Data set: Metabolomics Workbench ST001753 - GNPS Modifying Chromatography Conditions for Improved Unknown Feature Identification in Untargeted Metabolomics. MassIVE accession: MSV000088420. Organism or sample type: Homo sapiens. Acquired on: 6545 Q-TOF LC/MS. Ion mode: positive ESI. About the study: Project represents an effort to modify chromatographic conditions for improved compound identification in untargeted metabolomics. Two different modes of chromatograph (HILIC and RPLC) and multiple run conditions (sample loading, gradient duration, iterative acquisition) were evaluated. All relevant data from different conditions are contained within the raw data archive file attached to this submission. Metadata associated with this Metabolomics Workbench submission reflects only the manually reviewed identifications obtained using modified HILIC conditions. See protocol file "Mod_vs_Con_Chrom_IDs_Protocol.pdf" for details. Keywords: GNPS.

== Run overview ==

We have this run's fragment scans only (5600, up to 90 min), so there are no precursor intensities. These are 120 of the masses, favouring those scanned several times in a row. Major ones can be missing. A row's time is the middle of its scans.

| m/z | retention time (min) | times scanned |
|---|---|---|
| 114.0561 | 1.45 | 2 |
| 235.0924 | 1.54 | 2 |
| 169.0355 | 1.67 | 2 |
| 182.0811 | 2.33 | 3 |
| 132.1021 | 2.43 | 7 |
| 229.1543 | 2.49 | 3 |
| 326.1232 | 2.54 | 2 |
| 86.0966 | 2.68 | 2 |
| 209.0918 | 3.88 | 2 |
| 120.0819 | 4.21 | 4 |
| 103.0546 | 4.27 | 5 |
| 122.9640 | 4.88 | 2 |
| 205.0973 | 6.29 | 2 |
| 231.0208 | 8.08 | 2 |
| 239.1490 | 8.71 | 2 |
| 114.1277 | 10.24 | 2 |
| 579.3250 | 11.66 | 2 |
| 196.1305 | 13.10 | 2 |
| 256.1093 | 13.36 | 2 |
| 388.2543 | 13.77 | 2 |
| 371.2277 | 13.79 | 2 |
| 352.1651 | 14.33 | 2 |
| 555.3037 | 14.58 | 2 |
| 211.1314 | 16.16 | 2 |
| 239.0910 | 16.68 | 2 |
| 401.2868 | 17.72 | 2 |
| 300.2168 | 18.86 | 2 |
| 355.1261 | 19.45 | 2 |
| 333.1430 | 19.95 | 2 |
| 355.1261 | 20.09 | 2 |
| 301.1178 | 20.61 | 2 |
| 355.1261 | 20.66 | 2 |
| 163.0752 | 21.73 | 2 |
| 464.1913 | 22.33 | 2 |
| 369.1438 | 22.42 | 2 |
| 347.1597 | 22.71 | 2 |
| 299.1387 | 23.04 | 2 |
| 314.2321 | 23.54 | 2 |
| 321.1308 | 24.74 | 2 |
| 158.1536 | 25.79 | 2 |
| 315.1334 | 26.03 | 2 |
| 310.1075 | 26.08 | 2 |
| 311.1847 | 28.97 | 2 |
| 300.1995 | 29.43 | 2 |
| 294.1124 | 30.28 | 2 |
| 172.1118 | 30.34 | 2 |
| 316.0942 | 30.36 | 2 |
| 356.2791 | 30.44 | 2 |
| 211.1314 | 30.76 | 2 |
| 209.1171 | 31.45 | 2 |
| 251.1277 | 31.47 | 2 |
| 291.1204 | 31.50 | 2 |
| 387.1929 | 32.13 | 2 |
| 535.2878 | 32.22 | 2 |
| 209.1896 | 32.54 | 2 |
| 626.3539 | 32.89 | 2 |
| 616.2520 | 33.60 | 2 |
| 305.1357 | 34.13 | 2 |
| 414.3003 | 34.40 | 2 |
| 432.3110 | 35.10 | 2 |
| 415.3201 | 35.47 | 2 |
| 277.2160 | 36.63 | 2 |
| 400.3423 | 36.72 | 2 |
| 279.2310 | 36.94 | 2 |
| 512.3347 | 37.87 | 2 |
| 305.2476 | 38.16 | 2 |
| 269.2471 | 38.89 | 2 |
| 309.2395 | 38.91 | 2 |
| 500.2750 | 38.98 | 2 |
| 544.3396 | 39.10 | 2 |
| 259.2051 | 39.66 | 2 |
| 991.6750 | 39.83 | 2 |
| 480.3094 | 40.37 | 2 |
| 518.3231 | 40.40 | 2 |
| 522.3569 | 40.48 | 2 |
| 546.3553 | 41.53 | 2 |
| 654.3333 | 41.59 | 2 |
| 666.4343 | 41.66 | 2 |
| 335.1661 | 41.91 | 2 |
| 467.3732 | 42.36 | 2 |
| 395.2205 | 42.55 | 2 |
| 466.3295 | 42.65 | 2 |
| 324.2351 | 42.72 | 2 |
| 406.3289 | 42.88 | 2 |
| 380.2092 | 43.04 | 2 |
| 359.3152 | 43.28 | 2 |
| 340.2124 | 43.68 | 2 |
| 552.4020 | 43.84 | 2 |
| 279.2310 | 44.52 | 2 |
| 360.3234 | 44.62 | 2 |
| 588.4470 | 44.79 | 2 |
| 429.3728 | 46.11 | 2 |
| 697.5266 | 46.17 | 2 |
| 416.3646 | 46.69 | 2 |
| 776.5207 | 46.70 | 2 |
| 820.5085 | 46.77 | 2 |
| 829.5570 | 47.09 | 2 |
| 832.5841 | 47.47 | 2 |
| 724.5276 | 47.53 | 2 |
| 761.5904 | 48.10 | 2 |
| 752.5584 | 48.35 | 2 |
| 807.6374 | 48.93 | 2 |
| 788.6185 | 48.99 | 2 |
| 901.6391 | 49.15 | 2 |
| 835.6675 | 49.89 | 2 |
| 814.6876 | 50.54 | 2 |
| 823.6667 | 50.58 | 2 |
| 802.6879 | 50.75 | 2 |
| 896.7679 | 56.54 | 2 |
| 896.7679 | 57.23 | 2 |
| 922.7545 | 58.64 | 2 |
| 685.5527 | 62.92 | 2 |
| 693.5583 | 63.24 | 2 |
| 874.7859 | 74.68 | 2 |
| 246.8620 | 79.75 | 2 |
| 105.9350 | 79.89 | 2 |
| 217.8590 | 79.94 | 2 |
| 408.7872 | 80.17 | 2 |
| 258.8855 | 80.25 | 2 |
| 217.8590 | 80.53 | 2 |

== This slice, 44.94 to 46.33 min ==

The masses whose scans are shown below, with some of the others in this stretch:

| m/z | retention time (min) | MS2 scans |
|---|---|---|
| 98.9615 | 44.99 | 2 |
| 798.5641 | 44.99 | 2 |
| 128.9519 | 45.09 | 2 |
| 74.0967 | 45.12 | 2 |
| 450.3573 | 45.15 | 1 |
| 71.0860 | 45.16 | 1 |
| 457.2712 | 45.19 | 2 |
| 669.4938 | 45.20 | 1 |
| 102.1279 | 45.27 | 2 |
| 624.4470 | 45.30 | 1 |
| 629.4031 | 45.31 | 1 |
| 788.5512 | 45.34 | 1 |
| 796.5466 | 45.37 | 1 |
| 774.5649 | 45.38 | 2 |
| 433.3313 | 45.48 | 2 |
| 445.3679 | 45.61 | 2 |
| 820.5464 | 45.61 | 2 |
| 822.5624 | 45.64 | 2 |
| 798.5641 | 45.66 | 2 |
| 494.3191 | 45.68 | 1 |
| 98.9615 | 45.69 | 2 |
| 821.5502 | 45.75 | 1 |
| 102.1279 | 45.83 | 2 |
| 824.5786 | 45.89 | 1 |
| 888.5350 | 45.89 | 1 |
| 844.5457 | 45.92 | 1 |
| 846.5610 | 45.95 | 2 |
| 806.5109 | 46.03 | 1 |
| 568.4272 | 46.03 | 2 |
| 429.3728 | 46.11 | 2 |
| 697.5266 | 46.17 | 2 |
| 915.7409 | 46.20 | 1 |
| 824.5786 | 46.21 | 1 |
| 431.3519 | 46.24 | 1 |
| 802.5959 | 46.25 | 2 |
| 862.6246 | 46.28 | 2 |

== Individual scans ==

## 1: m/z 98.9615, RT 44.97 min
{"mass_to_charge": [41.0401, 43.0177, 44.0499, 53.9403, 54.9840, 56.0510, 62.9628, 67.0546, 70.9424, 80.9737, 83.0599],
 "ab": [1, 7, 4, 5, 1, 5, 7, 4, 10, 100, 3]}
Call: Likely inorganic or metal-containing ion.

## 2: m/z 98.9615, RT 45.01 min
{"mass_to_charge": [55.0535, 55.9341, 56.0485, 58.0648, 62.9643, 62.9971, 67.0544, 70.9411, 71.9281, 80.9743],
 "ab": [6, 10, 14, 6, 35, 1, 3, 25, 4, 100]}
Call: Likely inorganic or metal-containing ion.

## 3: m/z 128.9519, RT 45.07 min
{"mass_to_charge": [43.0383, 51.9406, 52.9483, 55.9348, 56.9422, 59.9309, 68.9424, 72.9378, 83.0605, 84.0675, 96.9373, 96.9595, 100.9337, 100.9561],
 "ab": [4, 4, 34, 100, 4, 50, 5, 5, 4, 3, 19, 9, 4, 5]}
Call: Likely inorganic or metal-containing ion.

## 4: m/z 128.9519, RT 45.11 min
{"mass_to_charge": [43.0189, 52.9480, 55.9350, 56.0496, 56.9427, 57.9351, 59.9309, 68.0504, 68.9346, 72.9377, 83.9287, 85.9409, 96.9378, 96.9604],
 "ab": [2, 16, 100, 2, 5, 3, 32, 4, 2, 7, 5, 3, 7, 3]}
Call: Likely inorganic or metal-containing ion.

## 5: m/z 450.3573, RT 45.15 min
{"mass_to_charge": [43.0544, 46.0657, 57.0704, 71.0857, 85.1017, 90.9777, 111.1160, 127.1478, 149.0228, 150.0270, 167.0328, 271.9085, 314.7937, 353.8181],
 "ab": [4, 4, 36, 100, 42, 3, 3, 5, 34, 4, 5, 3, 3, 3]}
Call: C27H48NO4+; most likely C27H44O4 as [M+NH4]+. No structure assigned.
Structure candidates for C27H44O4 [M+NH4]+, most likely first: CC(C)CCCCCCCOC(=O)c1ccccc1C(=O)OCCCCCCC(C)C (0.11); other (0.89)
Fragment ions: 57.0704 C4H9+; 71.0857 C5H11+; 85.1017 C6H13+; 127.1478 C9H19+; 149.0228 C8H5O3+; 167.0328 C8H7O4+

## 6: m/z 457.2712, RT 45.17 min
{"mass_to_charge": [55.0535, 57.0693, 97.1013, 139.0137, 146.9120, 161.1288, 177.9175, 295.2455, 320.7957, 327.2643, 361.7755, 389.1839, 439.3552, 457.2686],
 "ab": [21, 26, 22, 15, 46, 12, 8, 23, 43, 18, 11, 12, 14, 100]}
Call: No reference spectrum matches. Formula: undetermined. By mass alone: 97.1013 C7H13+, 57.0693 C4H9+, 55.0535 C4H7+.

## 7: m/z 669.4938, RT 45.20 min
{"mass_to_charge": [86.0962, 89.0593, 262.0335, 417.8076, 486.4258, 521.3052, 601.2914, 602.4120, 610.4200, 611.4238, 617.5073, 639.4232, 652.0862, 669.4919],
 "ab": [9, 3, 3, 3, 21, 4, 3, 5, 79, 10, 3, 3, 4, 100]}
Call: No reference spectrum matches. Formula: undetermined. Mass differences fit C3H9N to 610.4200. By mass alone: 86.0962 C5H12N+.

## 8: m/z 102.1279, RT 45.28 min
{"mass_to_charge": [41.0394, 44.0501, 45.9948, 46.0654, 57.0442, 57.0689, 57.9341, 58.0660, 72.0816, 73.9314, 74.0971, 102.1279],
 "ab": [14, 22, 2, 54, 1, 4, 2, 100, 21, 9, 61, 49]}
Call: [M+H]+ of C6H15N; a weak lead is Triethylamine, CCN(CC)CC or something close to it.
Structure candidates for C6H15N [M+H]+, most likely first: Triethylamine, CCN(CC)CC (0.48); other (0.52)
Fragment ions: 41.0394 C3H5+; 44.0501 C2H6N+ (C4H10 lost); 46.0654 C2H8N+ (C4H8 lost); 58.0660 C3H8N+ (C3H8 lost); 72.0816 C4H10N+ (C2H6 lost); 74.0971 C4H12N+ (C2H4 lost); 102.1279 precursor

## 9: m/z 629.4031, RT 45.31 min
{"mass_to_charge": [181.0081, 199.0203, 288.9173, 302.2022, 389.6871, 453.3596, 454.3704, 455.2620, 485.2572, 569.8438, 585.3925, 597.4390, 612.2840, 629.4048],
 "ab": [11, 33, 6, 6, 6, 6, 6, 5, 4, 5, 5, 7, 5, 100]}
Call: Ion formula probably C35H58NaO8+.

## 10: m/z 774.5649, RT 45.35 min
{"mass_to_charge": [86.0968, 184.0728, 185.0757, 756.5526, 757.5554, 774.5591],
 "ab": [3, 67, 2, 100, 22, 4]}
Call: C42H81NO9P+; most likely C42H80NO9P as [M+H]+. No structure assigned. Likely class: Glycerophospholipids.
Fragment ions: 184.0728 C5H15NO4P+; 756.5526 C42H79NO8P+ (H2O lost); 774.5591 precursor

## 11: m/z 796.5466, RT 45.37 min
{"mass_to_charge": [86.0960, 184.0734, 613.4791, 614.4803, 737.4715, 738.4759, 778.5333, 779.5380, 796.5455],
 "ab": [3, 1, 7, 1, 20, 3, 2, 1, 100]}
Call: Elutes with scan 10, and the two masses fit one molecule, C42H80NO9P, as [M+H]+ there and [M+Na]+ here. Likely the lipid PC 34:2;O (C42H80NO9P, [M+Na]+). This ion alone may not settle the call.
Fragment ions: 86.0960 C5H12N+; 737.4715 C39H71NaO9P+ (C3H9N lost); 778.5333 C42H78NNaO8P+ (H2O lost); 796.5455 precursor

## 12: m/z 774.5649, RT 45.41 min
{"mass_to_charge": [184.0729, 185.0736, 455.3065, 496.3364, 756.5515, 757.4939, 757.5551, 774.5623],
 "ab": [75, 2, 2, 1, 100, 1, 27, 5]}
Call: Appears at about the same time as scan 11, and the two masses fit one molecule, C42H80NO9P, as [M+Na]+ there and [M+H]+ here. That would make the ion C42H81NO9P+.
Fragment ions: 184.0729 C5H15NO4P+; 756.5515 C42H79NO8P+ (H2O lost); 774.5623 precursor

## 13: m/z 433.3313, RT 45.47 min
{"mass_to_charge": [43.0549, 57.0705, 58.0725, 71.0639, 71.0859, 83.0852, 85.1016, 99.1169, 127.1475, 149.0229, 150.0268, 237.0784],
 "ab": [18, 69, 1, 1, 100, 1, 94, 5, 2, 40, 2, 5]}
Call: C27H45O4+; most likely C27H44O4 as [M+H]+. No structure assigned. Likely class: Benzene and substituted derivatives.
Structure candidates for C27H44O4 [M+H]+, most likely first: CC(C)CCCCCCCOC(=O)c1ccccc1C(=O)OCCCCCCC(C)C (0.14); 2-O-decyl 1-O-nonyl benzene-1,2-dicarboxylate, CCCCCCCCCCOC(=O)c1ccccc1C(=O)OCCCCCCCCC (0.09); other (0.77)
Fragment ions: 43.0549 C3H7+; 57.0705 C4H9+; 71.0859 C5H11+; 85.1016 C6H13+; 99.1169 C7H15+; 149.0229 C8H5O3+

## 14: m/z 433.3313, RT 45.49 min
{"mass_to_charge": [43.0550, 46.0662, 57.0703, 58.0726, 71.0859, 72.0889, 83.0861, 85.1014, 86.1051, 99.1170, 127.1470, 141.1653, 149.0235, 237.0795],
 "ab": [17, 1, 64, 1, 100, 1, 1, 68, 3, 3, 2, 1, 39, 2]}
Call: C27H45O4+; most likely C27H44O4 as [M+H]+. No structure assigned.
Structure candidates for C27H44O4 [M+H]+, most likely first: CC(C)CCCCCCCOC(=O)c1ccccc1C(=O)OCCCCCCC(C)C (0.14); 2-O-decyl 1-O-nonyl benzene-1,2-dicarboxylate, CCCCCCCCCCOC(=O)c1ccccc1C(=O)OCCCCCCCCC (0.09); other (0.77)
Fragment ions: 43.0550 C3H7+; 57.0703 C4H9+; 71.0859 C5H11+; 85.1014 C6H13+; 149.0235 C8H5O3+

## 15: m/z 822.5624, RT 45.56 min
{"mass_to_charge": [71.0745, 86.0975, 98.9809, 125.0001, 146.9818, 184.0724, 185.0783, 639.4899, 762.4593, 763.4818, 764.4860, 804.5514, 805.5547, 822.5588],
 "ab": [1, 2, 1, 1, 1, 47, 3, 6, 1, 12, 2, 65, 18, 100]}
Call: Likely the lipid PC 38:6;O (C46H80NO9P, [M+H]+).
Fragment ions: 184.0724 C5H15NO4P+; 804.5514 C46H79NO8P+ (H2O lost); 822.5588 precursor

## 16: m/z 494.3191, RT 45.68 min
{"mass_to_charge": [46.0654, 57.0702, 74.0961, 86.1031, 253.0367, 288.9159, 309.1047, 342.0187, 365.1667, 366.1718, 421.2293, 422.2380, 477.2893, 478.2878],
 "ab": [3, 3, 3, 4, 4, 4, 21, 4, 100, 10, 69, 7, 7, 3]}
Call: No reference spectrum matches. Formula: undetermined.

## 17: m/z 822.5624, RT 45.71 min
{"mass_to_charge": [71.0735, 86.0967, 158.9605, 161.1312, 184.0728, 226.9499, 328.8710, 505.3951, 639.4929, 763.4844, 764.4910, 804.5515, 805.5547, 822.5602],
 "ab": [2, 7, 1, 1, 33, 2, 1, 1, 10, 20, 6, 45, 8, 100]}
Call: Likely the lipid PC 38:6;O (C46H80NO9P, [M+H]+).
Fragment ions: 86.0967 C5H12N+; 184.0728 C5H15NO4P+; 763.4844 C43H72O9P+ (C3H9N lost); 764.4910 C42H71NO9P+ (C4H10 lost); 804.5515 C46H79NO8P+ (H2O lost); 822.5602 precursor

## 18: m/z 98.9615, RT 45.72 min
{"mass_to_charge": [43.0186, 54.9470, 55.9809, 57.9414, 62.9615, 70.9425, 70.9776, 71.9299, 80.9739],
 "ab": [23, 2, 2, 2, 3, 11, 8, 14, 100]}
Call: Likely inorganic or metal-containing ion.

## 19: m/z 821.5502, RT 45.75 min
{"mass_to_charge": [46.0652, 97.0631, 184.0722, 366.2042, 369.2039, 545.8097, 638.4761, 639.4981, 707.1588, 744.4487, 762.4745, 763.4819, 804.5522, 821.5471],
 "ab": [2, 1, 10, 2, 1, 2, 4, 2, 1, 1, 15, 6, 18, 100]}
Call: Ion formula probably C44H80NNaO9P+. What was isolated is the M+1 isotope of that ion.

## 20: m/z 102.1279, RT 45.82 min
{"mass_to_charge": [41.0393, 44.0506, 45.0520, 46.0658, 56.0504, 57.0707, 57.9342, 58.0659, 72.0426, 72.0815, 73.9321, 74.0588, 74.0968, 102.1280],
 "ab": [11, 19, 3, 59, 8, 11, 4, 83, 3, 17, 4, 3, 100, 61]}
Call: [M+H]+ of C6H15N; a weak lead is Triethylamine, CCN(CC)CC or something close to it.
Structure candidates for C6H15N [M+H]+, most likely first: Triethylamine, CCN(CC)CC (0.47); other (0.53)
Fragment ions: 41.0393 C3H5+; 44.0506 C2H6N+ (C4H10 lost); 46.0658 C2H8N+ (C4H8 lost); 57.0707 C4H9+ (C2H7N lost); 58.0659 C3H8N+ (C3H8 lost); 72.0815 C4H10N+ (C2H6 lost); 74.0968 C4H12N+ (C2H4 lost); 102.1280 precursor

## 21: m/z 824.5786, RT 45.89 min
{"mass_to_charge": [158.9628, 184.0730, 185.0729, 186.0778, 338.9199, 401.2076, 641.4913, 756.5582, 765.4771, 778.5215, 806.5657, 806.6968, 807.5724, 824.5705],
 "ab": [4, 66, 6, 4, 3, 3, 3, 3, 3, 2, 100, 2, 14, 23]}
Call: Likely the lipid PC 38:5;O (C46H82NO9P, [M+H]+).
Fragment ions: 184.0730 C5H15NO4P+; 806.5657 C46H81NO8P+ (H2O lost); 824.5705 precursor

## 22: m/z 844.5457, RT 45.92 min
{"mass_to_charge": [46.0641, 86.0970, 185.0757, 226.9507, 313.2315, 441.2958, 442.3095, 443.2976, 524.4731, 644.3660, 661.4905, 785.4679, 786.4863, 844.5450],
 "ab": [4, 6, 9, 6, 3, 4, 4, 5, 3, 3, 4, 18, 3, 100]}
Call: Likely the lipid PC 38:6;O (C46H80NO9P, [M+Na]+).
Fragment ions: 46.0641 C2H8N+; 86.0970 C5H12N+; 644.3660 C34H56NNaO7P+; 785.4679 C43H71NaO9P+ (C3H9N lost); 844.5450 precursor

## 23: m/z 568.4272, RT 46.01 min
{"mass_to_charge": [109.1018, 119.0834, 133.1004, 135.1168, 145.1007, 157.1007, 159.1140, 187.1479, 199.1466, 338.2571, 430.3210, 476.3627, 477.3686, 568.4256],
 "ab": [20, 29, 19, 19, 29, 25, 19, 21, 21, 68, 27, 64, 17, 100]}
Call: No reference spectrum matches. Formula: undetermined. By mass alone: 157.1007 C12H13+, 145.1007 C11H13+, 135.1168 C10H15+, 109.1018 C8H13+.

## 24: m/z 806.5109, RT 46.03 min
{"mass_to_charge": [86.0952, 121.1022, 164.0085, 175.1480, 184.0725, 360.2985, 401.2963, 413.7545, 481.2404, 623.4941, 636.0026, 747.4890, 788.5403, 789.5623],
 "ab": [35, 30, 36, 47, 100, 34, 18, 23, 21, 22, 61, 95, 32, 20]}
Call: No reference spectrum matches. Formula: undetermined. By mass alone: 121.1022 C9H13+, 86.0952 C5H12N+.

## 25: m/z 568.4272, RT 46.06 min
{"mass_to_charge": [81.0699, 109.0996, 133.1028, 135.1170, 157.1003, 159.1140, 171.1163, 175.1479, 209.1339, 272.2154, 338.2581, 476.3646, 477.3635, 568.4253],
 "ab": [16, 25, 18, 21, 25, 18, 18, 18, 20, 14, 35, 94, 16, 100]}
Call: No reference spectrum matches. Formula: undetermined. Mass differences fit C3H9NO2 to 477.3635. By mass alone: 135.1170 C10H15+, 81.0699 C6H9+.

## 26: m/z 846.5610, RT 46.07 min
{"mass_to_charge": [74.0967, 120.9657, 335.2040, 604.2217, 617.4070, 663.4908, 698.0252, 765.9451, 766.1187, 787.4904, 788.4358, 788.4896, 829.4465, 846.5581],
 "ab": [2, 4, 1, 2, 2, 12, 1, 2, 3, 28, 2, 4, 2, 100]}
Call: Comes out with scan 21, and together they fit one molecule, C46H82NO9P, as [M+H]+ there and [M+Na]+ here. That would make the ion C46H82NNaO9P+.
Fragment ions: 74.0967 C4H12N+; 787.4904 C43H73NaO9P+ (C3H9N lost); 846.5581 precursor

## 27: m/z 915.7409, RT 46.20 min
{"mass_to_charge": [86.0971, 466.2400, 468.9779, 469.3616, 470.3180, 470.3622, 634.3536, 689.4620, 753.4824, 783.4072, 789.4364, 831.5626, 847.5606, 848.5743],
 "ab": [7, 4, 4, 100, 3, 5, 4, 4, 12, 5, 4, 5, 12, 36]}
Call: Ion formula probably C58H100NaO6+.
Fragment ions: 469.3616 C29H50NaO3+

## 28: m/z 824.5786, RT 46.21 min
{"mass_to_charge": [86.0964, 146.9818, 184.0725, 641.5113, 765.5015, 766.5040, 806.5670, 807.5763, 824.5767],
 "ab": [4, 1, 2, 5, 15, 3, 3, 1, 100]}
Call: Likely the lipid PC 36:2;O (C44H84NO9P, [M+Na]+). This ion alone may not settle the call.
Fragment ions: 86.0964 C5H12N+; 765.5015 C41H75NaO9P+ (C3H9N lost); 806.5670 C44H82NNaO8P+ (H2O lost); 824.5767 precursor

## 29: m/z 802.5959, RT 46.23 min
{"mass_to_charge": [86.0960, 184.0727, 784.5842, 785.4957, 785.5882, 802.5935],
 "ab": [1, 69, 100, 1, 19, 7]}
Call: Appears at about the same time as scan 28, and the two masses fit one molecule, C44H84NO9P, as [M+Na]+ there and [M+H]+ here. The ion is then C44H85NO9P+.
Fragment ions: 184.0727 C5H15NO4P+; 784.5842 C44H83NO8P+ (H2O lost); 802.5935 precursor

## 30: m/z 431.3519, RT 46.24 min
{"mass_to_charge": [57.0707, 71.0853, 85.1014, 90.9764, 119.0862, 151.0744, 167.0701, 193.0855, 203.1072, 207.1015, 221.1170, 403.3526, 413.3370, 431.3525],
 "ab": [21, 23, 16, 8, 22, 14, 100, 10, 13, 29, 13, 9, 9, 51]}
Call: C28H47O3+; most likely C28H46O3 as [M+H]+. No structure assigned.
Structure candidates for C28H46O3 [M+H]+, most likely first: CC(=CCC1=C(O)C(C)=C(C)C(=O)C1=O)CCCC(C)CCCC(C)CCCC(C)C (0.25); CC1=C(C)C2=C(CCC(C)(CCCC(C)CCCC(C)CCCC(C)C)O2)C(=O)C1=O (0.19); 2-hexadecyl-2,7,8-trimethyl-3,4-dihydrochromene-5,6-dione, CCCCCCCCCCCCCCCCC1(C)CCC2=C(O1)C(C)=C(C)C(=O)C2=O (0.03); other (0.53)
Fragment ions: 57.0707 C4H9+; 71.0853 C5H11+; 85.1014 C6H13+; 119.0862 C9H11+; 151.0744 C9H11O2+; 167.0701 C9H11O3+; 193.0855 C11H13O3+; 203.1072 C13H15O2+; 207.1015 C12H15O3+; 221.1170 C13H17O3+; 431.3525 precursor

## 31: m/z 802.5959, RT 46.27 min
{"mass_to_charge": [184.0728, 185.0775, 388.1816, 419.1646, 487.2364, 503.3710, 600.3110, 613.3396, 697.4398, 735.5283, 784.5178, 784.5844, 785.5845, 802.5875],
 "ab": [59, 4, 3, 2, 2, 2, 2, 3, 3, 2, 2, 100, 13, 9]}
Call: Appears at about the same time as scan 28, and the two masses fit one molecule, C44H84NO9P, as [M+Na]+ there and [M+H]+ here. Likely the lipid PC 36:2;O (C44H84NO9P, [M+H]+). A better scan would help confirm this.
Fragment ions: 184.0728 C5H15NO4P+; 784.5844 C44H83NO8P+ (H2O lost); 802.5875 precursor

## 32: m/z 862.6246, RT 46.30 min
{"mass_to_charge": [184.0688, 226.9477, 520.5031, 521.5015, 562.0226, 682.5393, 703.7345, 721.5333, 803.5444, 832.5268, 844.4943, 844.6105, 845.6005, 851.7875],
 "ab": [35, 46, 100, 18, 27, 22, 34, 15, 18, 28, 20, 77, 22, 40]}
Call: Composition C46H88NO13+; not identified further.

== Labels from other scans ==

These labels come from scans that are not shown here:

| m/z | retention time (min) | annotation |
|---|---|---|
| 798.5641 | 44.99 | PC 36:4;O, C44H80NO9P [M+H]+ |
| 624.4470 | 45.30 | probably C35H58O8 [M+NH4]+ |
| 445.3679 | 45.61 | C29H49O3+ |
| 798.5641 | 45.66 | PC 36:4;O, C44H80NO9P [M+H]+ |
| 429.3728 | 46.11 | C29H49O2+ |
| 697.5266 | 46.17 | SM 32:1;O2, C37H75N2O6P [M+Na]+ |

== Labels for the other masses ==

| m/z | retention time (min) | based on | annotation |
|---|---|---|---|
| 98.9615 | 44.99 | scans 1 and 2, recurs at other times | probably an inorganic or metal-containing ion (perhaps background, or a peak's tail) |
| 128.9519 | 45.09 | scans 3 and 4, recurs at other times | probably an inorganic or metal-containing ion (perhaps background, or a peak's tail) |
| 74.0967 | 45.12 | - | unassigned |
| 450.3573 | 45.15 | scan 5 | probably C27H44O4 [M+NH4]+ |
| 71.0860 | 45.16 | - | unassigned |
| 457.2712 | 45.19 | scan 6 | unassigned |
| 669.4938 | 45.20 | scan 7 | unassigned |
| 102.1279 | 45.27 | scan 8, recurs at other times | tentatively Triethylamine or an isomer, C6H15N [M+H]+, usually a lab contaminant (perhaps background, or a peak's tail) |
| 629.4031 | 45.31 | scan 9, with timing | probably [M+Na]+ of the molecule that gives 624.4470 (C35H58O8) |
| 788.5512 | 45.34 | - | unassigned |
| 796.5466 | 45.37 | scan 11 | likely PC 34:2;O, C42H80NO9P [M+Na]+ |
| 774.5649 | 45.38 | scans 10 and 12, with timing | probably [M+H]+ of the molecule that gives 796.5466 (likely PC 34:2;O) |
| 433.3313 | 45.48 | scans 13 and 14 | probably C27H44O4 [M+H]+ |
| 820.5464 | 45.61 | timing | probably [M+Na]+ of the molecule that gives 798.5641 (PC 36:4;O) |
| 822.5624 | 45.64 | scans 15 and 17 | likely PC 38:6;O, C46H80NO9P [M+H]+ |
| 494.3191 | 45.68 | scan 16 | unassigned |
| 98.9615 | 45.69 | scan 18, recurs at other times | probably an inorganic or metal-containing ion (perhaps background, or a peak's tail) |
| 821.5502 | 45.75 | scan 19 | perhaps an isotope peak of C44H80NNaO9P+ |
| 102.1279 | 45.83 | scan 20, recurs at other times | tentatively Triethylamine or an isomer, C6H15N [M+H]+, usually a lab contaminant (perhaps background, or a peak's tail) |
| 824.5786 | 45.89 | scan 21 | likely PC 38:5;O, C46H82NO9P [M+H]+ |
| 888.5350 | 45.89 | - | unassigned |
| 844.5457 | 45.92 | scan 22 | likely PC 38:6;O, C46H80NO9P [M+Na]+ |
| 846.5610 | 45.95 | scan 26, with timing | probably [M+Na]+ of the molecule that gives 824.5786 (likely PC 38:5;O) |
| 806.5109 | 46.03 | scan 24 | unassigned |
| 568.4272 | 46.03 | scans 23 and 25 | unassigned |
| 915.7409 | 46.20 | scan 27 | tentatively C58H100NaO6+ |
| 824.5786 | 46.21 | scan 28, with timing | probably [M+Na]+ of the molecule that gives 802.5959 (likely PC 36:2;O) |
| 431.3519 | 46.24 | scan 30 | probably C28H46O3 [M+H]+ |
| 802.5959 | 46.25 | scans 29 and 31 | likely PC 36:2;O, C44H84NO9P [M+H]+ |
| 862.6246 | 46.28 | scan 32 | probably C46H88NO13+ |

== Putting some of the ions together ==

- At 45.30 min, 2 masses probably come from one molecule, C35H58O8: 624.4470 [M+NH4]+ and 629.4031 [M+Na]+.
- At 45.37 min, 2 masses probably come from one molecule, likely PC 34:2;O (C42H80NO9P): 796.5466 [M+Na]+ and 774.5649 [M+H]+.
- At 45.66 min, 2 masses probably come from one molecule, PC 36:4;O (C44H80NO9P): 798.5641 [M+H]+ and 820.5464 [M+Na]+.
- At 45.89 min, 2 masses probably come from one molecule, likely PC 38:5;O (C46H82NO9P): 824.5786 [M+H]+ and 846.5610 [M+Na]+.
- At 46.25 min, 2 masses probably come from one molecule, likely PC 36:2;O (C44H84NO9P): 802.5959 [M+H]+ and 824.5786 [M+Na]+.